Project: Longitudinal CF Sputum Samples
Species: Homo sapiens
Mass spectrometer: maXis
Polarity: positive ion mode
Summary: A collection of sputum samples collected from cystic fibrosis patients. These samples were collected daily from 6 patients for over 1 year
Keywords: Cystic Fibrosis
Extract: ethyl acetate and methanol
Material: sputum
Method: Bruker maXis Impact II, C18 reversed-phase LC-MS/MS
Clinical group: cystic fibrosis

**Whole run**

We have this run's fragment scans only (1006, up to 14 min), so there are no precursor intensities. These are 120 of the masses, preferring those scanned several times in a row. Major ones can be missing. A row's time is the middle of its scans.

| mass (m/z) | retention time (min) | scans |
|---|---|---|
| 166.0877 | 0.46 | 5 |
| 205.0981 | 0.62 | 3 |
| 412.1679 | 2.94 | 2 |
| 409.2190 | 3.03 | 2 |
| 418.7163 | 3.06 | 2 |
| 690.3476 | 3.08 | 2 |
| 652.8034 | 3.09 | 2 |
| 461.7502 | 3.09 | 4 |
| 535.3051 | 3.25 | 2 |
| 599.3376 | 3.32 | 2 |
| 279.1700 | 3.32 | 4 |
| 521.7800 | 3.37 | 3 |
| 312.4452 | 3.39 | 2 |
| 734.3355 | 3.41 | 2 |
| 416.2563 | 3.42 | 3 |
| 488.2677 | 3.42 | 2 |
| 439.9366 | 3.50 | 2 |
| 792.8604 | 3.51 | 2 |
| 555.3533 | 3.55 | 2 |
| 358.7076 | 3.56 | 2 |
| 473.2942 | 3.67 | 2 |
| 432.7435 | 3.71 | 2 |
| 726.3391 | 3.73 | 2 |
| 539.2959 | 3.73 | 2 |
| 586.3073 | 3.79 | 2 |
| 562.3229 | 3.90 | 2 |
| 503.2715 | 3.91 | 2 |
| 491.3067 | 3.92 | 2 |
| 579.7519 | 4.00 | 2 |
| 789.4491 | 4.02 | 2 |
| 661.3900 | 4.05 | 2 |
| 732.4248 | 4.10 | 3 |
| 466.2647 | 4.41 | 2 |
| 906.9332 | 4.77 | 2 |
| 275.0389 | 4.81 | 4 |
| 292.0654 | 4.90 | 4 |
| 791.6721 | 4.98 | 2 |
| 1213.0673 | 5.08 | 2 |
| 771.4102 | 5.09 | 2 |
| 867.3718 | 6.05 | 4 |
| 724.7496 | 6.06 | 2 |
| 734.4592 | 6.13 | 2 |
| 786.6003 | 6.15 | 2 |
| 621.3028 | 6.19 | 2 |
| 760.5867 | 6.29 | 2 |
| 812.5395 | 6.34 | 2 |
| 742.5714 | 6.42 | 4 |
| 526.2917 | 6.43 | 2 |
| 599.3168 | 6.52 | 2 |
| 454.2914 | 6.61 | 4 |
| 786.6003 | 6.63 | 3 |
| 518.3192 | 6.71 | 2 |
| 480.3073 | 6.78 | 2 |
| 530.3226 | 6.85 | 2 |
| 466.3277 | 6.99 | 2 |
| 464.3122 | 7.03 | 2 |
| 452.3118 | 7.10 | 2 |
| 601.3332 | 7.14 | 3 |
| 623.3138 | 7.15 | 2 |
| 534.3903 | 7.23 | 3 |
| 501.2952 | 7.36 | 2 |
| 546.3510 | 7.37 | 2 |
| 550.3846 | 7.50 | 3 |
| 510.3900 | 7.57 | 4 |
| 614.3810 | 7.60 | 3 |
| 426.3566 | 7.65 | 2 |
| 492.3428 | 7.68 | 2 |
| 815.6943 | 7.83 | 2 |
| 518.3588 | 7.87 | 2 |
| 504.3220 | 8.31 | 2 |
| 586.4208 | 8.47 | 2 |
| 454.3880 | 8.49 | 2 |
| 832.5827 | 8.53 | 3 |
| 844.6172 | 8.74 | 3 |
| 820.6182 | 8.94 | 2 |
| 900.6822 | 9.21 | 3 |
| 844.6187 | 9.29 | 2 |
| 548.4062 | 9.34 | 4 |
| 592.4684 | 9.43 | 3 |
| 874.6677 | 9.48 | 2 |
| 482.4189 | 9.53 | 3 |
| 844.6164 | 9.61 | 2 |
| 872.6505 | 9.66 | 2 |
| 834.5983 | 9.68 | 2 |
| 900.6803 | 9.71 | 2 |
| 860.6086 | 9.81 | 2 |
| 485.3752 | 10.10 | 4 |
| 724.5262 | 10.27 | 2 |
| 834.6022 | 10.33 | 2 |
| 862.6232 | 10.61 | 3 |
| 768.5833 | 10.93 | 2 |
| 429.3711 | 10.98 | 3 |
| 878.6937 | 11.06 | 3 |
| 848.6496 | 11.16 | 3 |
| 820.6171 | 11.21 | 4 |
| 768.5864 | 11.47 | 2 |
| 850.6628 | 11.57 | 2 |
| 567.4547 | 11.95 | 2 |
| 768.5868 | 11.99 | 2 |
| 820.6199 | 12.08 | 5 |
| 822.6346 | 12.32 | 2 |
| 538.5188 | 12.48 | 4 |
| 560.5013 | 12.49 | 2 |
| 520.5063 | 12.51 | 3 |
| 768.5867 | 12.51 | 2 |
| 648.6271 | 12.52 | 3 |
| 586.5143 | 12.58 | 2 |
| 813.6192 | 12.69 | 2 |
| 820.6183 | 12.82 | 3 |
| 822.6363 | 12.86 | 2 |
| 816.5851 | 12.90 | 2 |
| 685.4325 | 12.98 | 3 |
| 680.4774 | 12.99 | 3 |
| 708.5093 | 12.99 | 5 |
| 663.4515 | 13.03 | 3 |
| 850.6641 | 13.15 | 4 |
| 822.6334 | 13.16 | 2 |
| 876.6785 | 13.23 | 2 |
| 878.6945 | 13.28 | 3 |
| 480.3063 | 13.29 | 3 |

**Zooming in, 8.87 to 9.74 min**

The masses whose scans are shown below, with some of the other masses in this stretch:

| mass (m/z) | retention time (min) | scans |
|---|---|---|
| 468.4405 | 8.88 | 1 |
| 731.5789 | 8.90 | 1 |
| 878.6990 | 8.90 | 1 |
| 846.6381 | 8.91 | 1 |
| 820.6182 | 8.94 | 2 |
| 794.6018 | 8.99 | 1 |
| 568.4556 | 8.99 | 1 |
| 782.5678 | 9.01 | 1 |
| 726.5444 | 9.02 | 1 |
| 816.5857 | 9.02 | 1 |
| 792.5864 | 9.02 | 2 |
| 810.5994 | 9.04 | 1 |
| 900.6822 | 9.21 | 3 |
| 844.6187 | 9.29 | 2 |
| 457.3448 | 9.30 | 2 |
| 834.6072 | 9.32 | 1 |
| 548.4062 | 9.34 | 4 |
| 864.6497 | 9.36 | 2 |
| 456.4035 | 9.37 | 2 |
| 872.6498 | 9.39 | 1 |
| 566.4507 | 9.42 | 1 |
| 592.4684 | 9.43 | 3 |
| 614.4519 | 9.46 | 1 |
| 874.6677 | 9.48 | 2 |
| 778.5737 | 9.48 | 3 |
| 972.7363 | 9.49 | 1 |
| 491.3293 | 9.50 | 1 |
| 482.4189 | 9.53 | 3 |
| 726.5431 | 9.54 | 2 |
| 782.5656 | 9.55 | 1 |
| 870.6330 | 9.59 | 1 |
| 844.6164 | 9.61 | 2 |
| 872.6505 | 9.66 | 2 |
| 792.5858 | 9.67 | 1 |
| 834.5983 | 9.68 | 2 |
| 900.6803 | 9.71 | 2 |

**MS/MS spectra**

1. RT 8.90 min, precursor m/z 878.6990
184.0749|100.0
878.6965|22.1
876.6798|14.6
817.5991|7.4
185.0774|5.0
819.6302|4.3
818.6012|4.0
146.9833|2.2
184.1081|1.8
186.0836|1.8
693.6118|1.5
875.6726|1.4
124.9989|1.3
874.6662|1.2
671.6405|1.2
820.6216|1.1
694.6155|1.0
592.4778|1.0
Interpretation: Ion C52H97NO7P+, likely [M+H]+ of C52H96NO7P; structure open. Estimated probability 0.85.
Peaks:
878.6965 C52H97NO7P+ (precursor)
819.6302 C49H88O7P+ (C3H9N lost)

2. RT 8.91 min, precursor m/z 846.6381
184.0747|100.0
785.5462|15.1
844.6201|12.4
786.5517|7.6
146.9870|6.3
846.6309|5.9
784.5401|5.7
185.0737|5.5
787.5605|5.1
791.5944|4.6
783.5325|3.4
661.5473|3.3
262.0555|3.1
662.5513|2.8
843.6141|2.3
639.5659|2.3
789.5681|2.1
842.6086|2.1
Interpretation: A weak lead: PC O-42:7, C50H88NO7P, [M+H]+. A better scan would help confirm this. Estimated probability 0.68.
Peaks:
846.6309 C50H89NO7P+ (precursor)
791.5944 C47H84O7P+ (C3H5N lost)
787.5605 C47H80O7P+ (C3H9N lost)

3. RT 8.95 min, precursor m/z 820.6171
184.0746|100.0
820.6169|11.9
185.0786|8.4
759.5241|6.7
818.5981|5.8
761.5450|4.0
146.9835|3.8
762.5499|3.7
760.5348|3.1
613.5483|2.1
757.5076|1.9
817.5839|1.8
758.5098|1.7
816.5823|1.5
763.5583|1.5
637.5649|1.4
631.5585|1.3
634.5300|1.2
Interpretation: Probably PC O-40:6, C48H86NO7P, as [M+H]+. A better scan would help confirm this. Estimated probability 0.72.
Peaks:
820.6169 C48H87NO7P+ (precursor)
761.5450 C45H78O7P+ (C3H9N lost)

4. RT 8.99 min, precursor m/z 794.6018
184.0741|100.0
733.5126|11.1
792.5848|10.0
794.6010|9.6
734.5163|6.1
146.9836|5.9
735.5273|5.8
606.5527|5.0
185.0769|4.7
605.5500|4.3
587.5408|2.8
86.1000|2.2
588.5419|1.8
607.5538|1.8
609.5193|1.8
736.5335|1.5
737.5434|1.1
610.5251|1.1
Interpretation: Ion formula probably C46H85NO7P+. Estimated probability 0.63. Likely class: Glycerophospholipids.
Peaks:
794.6010 C46H85NO7P+ (precursor)
735.5273 C43H76O7P+ (C3H9N lost)
605.5500 C39H73O4+
146.9836 C4H4O4P+

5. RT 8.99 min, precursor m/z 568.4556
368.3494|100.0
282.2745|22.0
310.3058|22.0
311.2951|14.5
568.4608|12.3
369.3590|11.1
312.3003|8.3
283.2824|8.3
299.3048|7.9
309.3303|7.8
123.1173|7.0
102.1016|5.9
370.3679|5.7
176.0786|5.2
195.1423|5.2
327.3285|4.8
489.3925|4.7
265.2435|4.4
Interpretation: Ion formula probably C33H62NO6+. A better scan would help confirm this.

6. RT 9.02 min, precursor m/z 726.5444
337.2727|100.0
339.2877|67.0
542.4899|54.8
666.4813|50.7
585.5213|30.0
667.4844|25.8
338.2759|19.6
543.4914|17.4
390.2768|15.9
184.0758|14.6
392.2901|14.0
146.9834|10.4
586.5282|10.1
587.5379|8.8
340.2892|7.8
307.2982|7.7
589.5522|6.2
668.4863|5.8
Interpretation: The ion is C41H77NO7P+. Estimated probability 0.94. Likely class: Glycerophospholipids. A better scan would help confirm this.
Peaks:
666.4813 C38H69NO6P+ (C3H8O lost)
587.5379 C39H71O3+
586.5282 C35H73NO3P+
585.5213 C39H69O3+
392.2901 C20H43NO4P+
339.2877 C21H39O3+
337.2727 C21H37O3+
307.2982 C21H39O+
146.9834 C4H4O4P+

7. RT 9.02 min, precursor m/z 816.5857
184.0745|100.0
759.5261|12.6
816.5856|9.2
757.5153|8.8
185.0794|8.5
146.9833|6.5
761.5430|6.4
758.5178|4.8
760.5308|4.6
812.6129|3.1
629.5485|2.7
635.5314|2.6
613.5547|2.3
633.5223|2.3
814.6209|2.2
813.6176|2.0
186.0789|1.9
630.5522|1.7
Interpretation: Ion formula probably C46H84NNaO7P+. Estimated probability 0.85. Likely class: Glycerophospholipids.
Peaks:
816.5856 C46H84NNaO7P+ (precursor)
759.5261 C43H77NaO7P+ (C3H7N lost)
757.5153 C43H75NaO7P+ (C3H9N lost)
146.9833 C4H4O4P+

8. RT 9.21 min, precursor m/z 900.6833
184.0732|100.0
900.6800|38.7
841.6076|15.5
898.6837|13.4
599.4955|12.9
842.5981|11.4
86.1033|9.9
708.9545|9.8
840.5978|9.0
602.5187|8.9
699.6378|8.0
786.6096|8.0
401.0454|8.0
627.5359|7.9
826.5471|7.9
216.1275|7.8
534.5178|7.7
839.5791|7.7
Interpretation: A weak lead: PC 46:6, C54H96NO8P, [M+H-H2O]+. Estimated probability 0.53.
Peaks:
900.6800 C54H95NO7P+ (precursor)
841.6076 C51H86O7P+ (C3H9N lost)
627.5359 C41H71O4+

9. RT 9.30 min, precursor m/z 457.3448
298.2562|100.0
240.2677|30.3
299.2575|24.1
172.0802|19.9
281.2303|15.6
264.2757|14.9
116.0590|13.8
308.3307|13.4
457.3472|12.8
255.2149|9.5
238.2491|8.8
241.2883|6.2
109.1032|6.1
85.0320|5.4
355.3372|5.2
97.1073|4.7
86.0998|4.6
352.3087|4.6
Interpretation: Ion C25H49N2O3S+, likely [M+H]+ of C25H48N2O3S; structure open. Estimated probability 0.89. Likely class: Carboxylic acids and derivatives.
Peaks:
457.3472 C25H49N2O3S+ (precursor)
355.3372 C23H47S+
308.3307 C21H42N+
298.2562 C18H36NS+
281.2303 C18H33S+
255.2149 C16H31S+
241.2883 C17H37+
240.2677 C16H34N+
172.0802 C8H14NOS+

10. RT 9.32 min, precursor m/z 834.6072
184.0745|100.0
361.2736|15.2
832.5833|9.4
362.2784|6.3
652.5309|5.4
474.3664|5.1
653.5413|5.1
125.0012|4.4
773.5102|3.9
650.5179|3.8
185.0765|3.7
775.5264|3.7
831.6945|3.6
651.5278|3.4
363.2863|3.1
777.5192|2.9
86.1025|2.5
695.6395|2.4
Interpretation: Ion formula probably C45H87NO10P+. What was isolated is the M+2 isotope of that ion. Estimated probability 0.55.

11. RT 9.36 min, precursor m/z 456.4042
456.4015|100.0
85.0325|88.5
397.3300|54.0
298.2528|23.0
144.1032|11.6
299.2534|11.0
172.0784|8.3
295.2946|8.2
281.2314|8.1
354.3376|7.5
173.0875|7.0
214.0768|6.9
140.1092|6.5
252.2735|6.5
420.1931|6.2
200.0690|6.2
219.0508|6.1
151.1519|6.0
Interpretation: The ion is C27H54NO4+.

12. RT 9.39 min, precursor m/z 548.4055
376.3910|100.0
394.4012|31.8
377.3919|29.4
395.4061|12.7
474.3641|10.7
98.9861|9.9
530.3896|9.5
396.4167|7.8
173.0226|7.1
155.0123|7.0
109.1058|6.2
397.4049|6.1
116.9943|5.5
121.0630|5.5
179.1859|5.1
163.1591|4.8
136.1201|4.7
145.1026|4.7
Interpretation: Ion formula probably C29H59NO6P+. A better scan would help confirm this.

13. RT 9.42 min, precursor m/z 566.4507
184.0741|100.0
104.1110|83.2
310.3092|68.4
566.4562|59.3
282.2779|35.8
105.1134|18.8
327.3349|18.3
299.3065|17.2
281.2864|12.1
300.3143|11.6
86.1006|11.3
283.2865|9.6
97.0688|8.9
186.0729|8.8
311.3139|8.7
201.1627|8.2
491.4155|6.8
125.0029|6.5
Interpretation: Probably LPC O-22:0, C30H64NO6P, as [M+H]+. Estimated probability 0.73.
Peaks:
566.4562 C30H65NO6P+ (precursor)
310.3092 C20H40NO+
282.2779 C18H36NO+
201.1627 C15H21+

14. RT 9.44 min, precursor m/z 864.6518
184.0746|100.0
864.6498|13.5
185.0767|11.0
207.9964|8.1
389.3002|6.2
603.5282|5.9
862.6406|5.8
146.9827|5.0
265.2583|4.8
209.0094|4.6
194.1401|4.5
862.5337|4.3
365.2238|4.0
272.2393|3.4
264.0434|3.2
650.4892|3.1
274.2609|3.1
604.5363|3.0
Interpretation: Probably PC 42:5, C50H90NO8P, as [M+H]+. A better scan would help confirm this. Estimated probability 0.85.
Peaks:
864.6498 C50H91NO8P+ (precursor)
194.1401 C8H20NO4+

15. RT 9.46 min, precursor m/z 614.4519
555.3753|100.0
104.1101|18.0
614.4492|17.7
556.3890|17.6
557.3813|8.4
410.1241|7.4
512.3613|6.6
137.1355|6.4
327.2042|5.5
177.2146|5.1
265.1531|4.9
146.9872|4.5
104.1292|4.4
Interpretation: A weak lead: LPC O-24:1, C32H66NO6P, [M+Na]+. A better scan would help confirm this. Estimated probability 0.62.
Peaks:
614.4492 C32H66NNaO6P+ (precursor)
555.3753 C29H57NaO6P+ (C3H9N lost)

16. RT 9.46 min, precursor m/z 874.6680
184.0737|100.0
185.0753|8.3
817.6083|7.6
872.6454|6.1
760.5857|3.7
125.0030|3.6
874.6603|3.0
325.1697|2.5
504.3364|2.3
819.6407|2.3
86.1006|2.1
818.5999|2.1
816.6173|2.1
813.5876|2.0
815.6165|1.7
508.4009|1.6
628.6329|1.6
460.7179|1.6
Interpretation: [M+H]+ of PC O-44:7, C52H92NO7P (rule-based lipid annotation).
Peaks:
874.6603 C52H93NO7P+ (precursor)
817.6083 C49H86O7P+ (C3H7N lost)

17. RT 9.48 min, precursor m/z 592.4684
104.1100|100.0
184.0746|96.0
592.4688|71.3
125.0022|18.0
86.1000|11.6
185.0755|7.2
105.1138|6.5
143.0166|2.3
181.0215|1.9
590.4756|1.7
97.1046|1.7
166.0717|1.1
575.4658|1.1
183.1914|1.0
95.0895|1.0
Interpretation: Elutes with scan 15, and the two masses fit one molecule, C32H66NO6P, as [M+Na]+ there and [M+H]+ here. That would make the ion C32H67NO6P+.

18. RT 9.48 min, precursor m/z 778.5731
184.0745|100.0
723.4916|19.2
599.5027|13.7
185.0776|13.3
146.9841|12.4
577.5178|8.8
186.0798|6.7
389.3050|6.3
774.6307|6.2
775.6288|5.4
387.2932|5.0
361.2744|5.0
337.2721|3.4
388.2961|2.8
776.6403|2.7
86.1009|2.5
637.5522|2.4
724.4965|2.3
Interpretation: Ion C45H81NO7P+, likely [M+H]+ of C45H80NO7P; structure open. Estimated probability 0.75.
Peaks:
599.5027 C39H67O4+
577.5178 C37H69O4+
389.3050 C25H41O3+
361.2744 C23H37O3+
146.9841 C4H4O4P+

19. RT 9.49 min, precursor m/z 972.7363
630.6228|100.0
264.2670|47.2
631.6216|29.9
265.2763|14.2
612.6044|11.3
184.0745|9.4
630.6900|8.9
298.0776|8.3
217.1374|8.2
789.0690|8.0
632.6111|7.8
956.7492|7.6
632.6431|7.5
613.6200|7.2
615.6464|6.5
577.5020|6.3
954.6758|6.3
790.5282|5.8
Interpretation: Ion C54H102NO13+, likely [M+H]+ of C54H101NO13; structure open. Estimated probability 0.90. Likely class: Sphingolipids.
Peaks:
790.5282 C41H76NO13+
630.6900 C44H88N+
630.6228 C42H80NO2+
615.6464 C43H83O+
577.5020 C33H69O7+
298.0776 C9H16NO10+
264.2670 C18H34N+

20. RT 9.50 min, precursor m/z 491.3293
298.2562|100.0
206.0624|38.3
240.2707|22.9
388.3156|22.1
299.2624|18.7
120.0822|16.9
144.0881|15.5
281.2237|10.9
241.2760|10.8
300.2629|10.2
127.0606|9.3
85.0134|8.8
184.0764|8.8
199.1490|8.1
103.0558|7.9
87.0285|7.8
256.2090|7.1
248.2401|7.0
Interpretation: Ion C28H47N2O3S+, likely [M+H]+ of C28H46N2O3S; structure open. Estimated probability 0.92. Likely class: Carboxylic acids and derivatives. A better scan would help confirm this.
Peaks:
388.3156 C26H44S+•
298.2562 C18H36NS+
281.2237 C16H29N2O2+
256.2090 C15H30NS+
206.0624 C11H12NOS+
199.1490 C15H19+
Candidates for C28H46N2O3S [M+H]+, with the chance of each:
CCCCCCCCCCCCCCCC1NC(C(=O)NC(Cc2ccccc2)C(=O)O)CS1 (in silico), p=17%
none of these, p=83%

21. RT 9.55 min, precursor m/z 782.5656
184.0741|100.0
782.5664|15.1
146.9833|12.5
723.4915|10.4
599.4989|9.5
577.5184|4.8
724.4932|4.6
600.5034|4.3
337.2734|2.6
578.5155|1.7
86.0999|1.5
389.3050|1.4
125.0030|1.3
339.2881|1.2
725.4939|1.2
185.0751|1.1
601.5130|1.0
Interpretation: The ion is C42H82NNaO8P+. Estimated probability 0.97. Likely class: Glycerophospholipids.
Peaks:
782.5664 C42H82NNaO8P+ (precursor)
723.4915 C39H73NaO8P+ (C3H9N lost)
146.9833 C4H4O4P+

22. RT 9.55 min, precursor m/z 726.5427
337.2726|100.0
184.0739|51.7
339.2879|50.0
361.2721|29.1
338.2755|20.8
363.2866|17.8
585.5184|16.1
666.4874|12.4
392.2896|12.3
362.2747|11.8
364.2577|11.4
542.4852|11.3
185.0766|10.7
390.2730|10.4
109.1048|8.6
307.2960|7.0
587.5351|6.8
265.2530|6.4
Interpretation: Ion formula probably C41H77NO7P+. Estimated probability 0.79. Likely class: Glycerophospholipids.
Peaks:
666.4874 C38H69NO6P+ (C3H8O lost)
392.2896 C20H43NO4P+
361.2721 C23H37O3+
339.2879 C21H39O3+
337.2726 C21H37O3+
265.2530 C18H33O+

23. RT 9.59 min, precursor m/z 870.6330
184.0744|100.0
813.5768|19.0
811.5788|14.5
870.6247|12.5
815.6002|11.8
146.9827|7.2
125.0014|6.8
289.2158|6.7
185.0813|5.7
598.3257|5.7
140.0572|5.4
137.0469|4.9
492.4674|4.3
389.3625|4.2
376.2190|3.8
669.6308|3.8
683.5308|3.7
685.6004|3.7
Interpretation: A weak lead: PC 44:7, C52H90NO8P, [M+H-H2O]+. Estimated probability 0.58.
Peaks:
815.6002 C49H84O7P+ (C3H5N lost)
813.5768 C49H82O7P+ (C3H7N lost)
389.3625 C23H49O4+
289.2158 C19H29O2+
185.0813 C9H13O4+

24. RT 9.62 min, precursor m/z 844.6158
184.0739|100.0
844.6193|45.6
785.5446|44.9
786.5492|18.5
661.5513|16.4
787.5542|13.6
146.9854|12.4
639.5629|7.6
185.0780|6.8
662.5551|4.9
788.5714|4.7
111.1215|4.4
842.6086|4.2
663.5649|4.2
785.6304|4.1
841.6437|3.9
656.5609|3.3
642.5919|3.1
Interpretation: Ion formula probably C48H88NNaO7P+. Estimated probability 0.52.
Peaks:
844.6193 C48H88NNaO7P+ (precursor)
787.5542 C44H79NNaO7P+•
785.5446 C45H79NaO7P+ (C3H9N lost)
146.9854 C4H4O4P+

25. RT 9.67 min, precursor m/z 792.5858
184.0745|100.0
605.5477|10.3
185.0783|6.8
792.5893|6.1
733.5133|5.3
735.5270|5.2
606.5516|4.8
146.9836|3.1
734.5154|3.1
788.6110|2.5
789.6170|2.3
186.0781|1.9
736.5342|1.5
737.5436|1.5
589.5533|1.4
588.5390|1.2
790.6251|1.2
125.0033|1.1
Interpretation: Ion formula probably C46H83NO7P+. A better scan would help confirm this. Estimated probability 0.62.
Peaks:
792.5893 C46H83NO7P+ (precursor)
735.5270 C43H76O7P+ (C3H7N lost)
733.5133 C43H74O7P+ (C3H9N lost)
605.5477 C39H73O4+

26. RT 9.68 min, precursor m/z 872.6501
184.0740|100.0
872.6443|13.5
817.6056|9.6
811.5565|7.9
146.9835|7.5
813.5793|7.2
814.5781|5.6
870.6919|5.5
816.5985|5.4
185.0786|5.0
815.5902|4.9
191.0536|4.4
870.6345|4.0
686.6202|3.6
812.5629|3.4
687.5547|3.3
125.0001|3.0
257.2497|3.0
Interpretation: Ion formula probably C52H91NO7P+. A better scan would help confirm this. Estimated probability 0.71.
Peaks:
872.6443 C52H91NO7P+ (precursor)
817.6056 C49H86O7P+ (C3H5N lost)
815.5902 C49H84O7P+ (C3H7N lost)
814.5781 C48H81NO7P+ (C4H10 lost)
813.5793 C49H82O7P+ (C3H9N lost)
146.9835 C4H4O4P+

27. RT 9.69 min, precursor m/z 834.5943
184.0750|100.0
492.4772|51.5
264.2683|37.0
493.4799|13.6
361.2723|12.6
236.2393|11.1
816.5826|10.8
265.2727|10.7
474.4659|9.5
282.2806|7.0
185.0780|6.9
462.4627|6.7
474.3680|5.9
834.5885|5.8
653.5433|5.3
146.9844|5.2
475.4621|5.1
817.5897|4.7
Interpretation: Precursor loses H2O to 816.5826. Formula: undetermined. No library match. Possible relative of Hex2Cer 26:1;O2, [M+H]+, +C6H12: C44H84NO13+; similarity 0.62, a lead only.

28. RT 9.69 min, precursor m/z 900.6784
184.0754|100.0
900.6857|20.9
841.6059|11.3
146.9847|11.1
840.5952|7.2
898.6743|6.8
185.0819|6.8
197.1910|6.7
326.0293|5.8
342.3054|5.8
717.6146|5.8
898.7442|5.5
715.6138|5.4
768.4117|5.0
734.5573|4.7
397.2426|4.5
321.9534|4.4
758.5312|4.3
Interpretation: Ion formula probably C54H95NO7P+. A better scan would help confirm this. Estimated probability 0.72.
Peaks:
900.6857 C54H95NO7P+ (precursor)
841.6059 C51H86O7P+ (C3H9N lost)
197.1910 C13H25O+
185.0819 C9H13O4+
146.9847 C4H4O4P+

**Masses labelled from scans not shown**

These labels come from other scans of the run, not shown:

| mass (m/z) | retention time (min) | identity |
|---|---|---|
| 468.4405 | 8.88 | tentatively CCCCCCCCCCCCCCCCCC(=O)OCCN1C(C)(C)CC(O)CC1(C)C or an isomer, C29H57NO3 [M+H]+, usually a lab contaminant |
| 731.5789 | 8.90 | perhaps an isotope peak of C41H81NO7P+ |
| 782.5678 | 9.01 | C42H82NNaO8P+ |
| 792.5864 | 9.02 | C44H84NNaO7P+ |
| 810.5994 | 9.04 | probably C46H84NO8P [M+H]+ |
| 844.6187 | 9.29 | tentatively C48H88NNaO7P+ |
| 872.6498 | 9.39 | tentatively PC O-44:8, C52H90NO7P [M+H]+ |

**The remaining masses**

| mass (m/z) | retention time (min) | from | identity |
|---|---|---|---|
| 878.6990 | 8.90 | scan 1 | probably C52H96NO7P [M+H]+ |
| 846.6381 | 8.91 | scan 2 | tentatively PC O-42:7, C50H88NO7P [M+H]+ |
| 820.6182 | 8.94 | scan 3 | likely PC O-40:6, C48H86NO7P [M+H]+ |
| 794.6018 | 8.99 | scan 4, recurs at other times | tentatively C46H85NO7P+ (perhaps background, or a peak's tail) |
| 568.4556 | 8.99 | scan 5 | tentatively C33H62NO6+ |
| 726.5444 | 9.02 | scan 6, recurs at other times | probably C41H77NO7P+ (perhaps background, or a peak's tail) |
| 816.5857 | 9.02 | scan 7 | tentatively C46H84NNaO7P+ |
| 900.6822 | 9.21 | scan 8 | tentatively PC 46:6, C54H96NO8P [M+H-H2O]+ |
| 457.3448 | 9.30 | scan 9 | probably C25H48N2O3S [M+H]+ |
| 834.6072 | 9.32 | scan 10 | perhaps an isotope peak of C45H87NO10P+ |
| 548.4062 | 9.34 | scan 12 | tentatively C29H59NO6P+ |
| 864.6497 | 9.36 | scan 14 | likely PC 42:5, C50H90NO8P [M+H]+ |
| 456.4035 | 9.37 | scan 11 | probably C27H54NO4+ |
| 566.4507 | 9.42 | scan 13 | likely LPC O-22:0, C30H64NO6P [M+H]+ |
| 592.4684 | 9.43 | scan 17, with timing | probably [M+H]+ of the molecule that gives 614.4519 (tentatively LPC O-24:1) |
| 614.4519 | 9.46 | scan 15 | tentatively LPC O-24:1, C32H66NO6P [M+Na]+ |
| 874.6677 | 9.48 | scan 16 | PC O-44:7, C52H92NO7P [M+H]+ |
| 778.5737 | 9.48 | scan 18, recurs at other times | probably C45H80NO7P [M+H]+ (perhaps background, or a peak's tail) |
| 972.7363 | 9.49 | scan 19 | probably C54H101NO13 [M+H]+ |
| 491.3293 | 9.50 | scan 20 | probably C28H46N2O3S [M+H]+ |
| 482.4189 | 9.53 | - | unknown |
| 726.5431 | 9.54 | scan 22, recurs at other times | tentatively C41H77NO7P+ (perhaps background, or a peak's tail) |
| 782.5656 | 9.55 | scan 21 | C42H82NNaO8P+ |
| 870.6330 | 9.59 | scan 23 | tentatively PC 44:7, C52H90NO8P [M+H-H2O]+ |
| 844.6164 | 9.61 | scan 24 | tentatively C48H88NNaO7P+ |
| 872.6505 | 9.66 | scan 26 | tentatively C52H91NO7P+ |
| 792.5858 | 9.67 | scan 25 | tentatively C46H83NO7P+ |
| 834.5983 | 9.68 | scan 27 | unknown |
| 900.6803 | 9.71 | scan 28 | tentatively C54H95NO7P+ |

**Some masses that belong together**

- At 9.46 min, 2 masses probably come from one molecule, tentatively LPC O-24:1 (C32H66NO6P): 614.4519 [M+Na]+ and 592.4684 [M+H]+.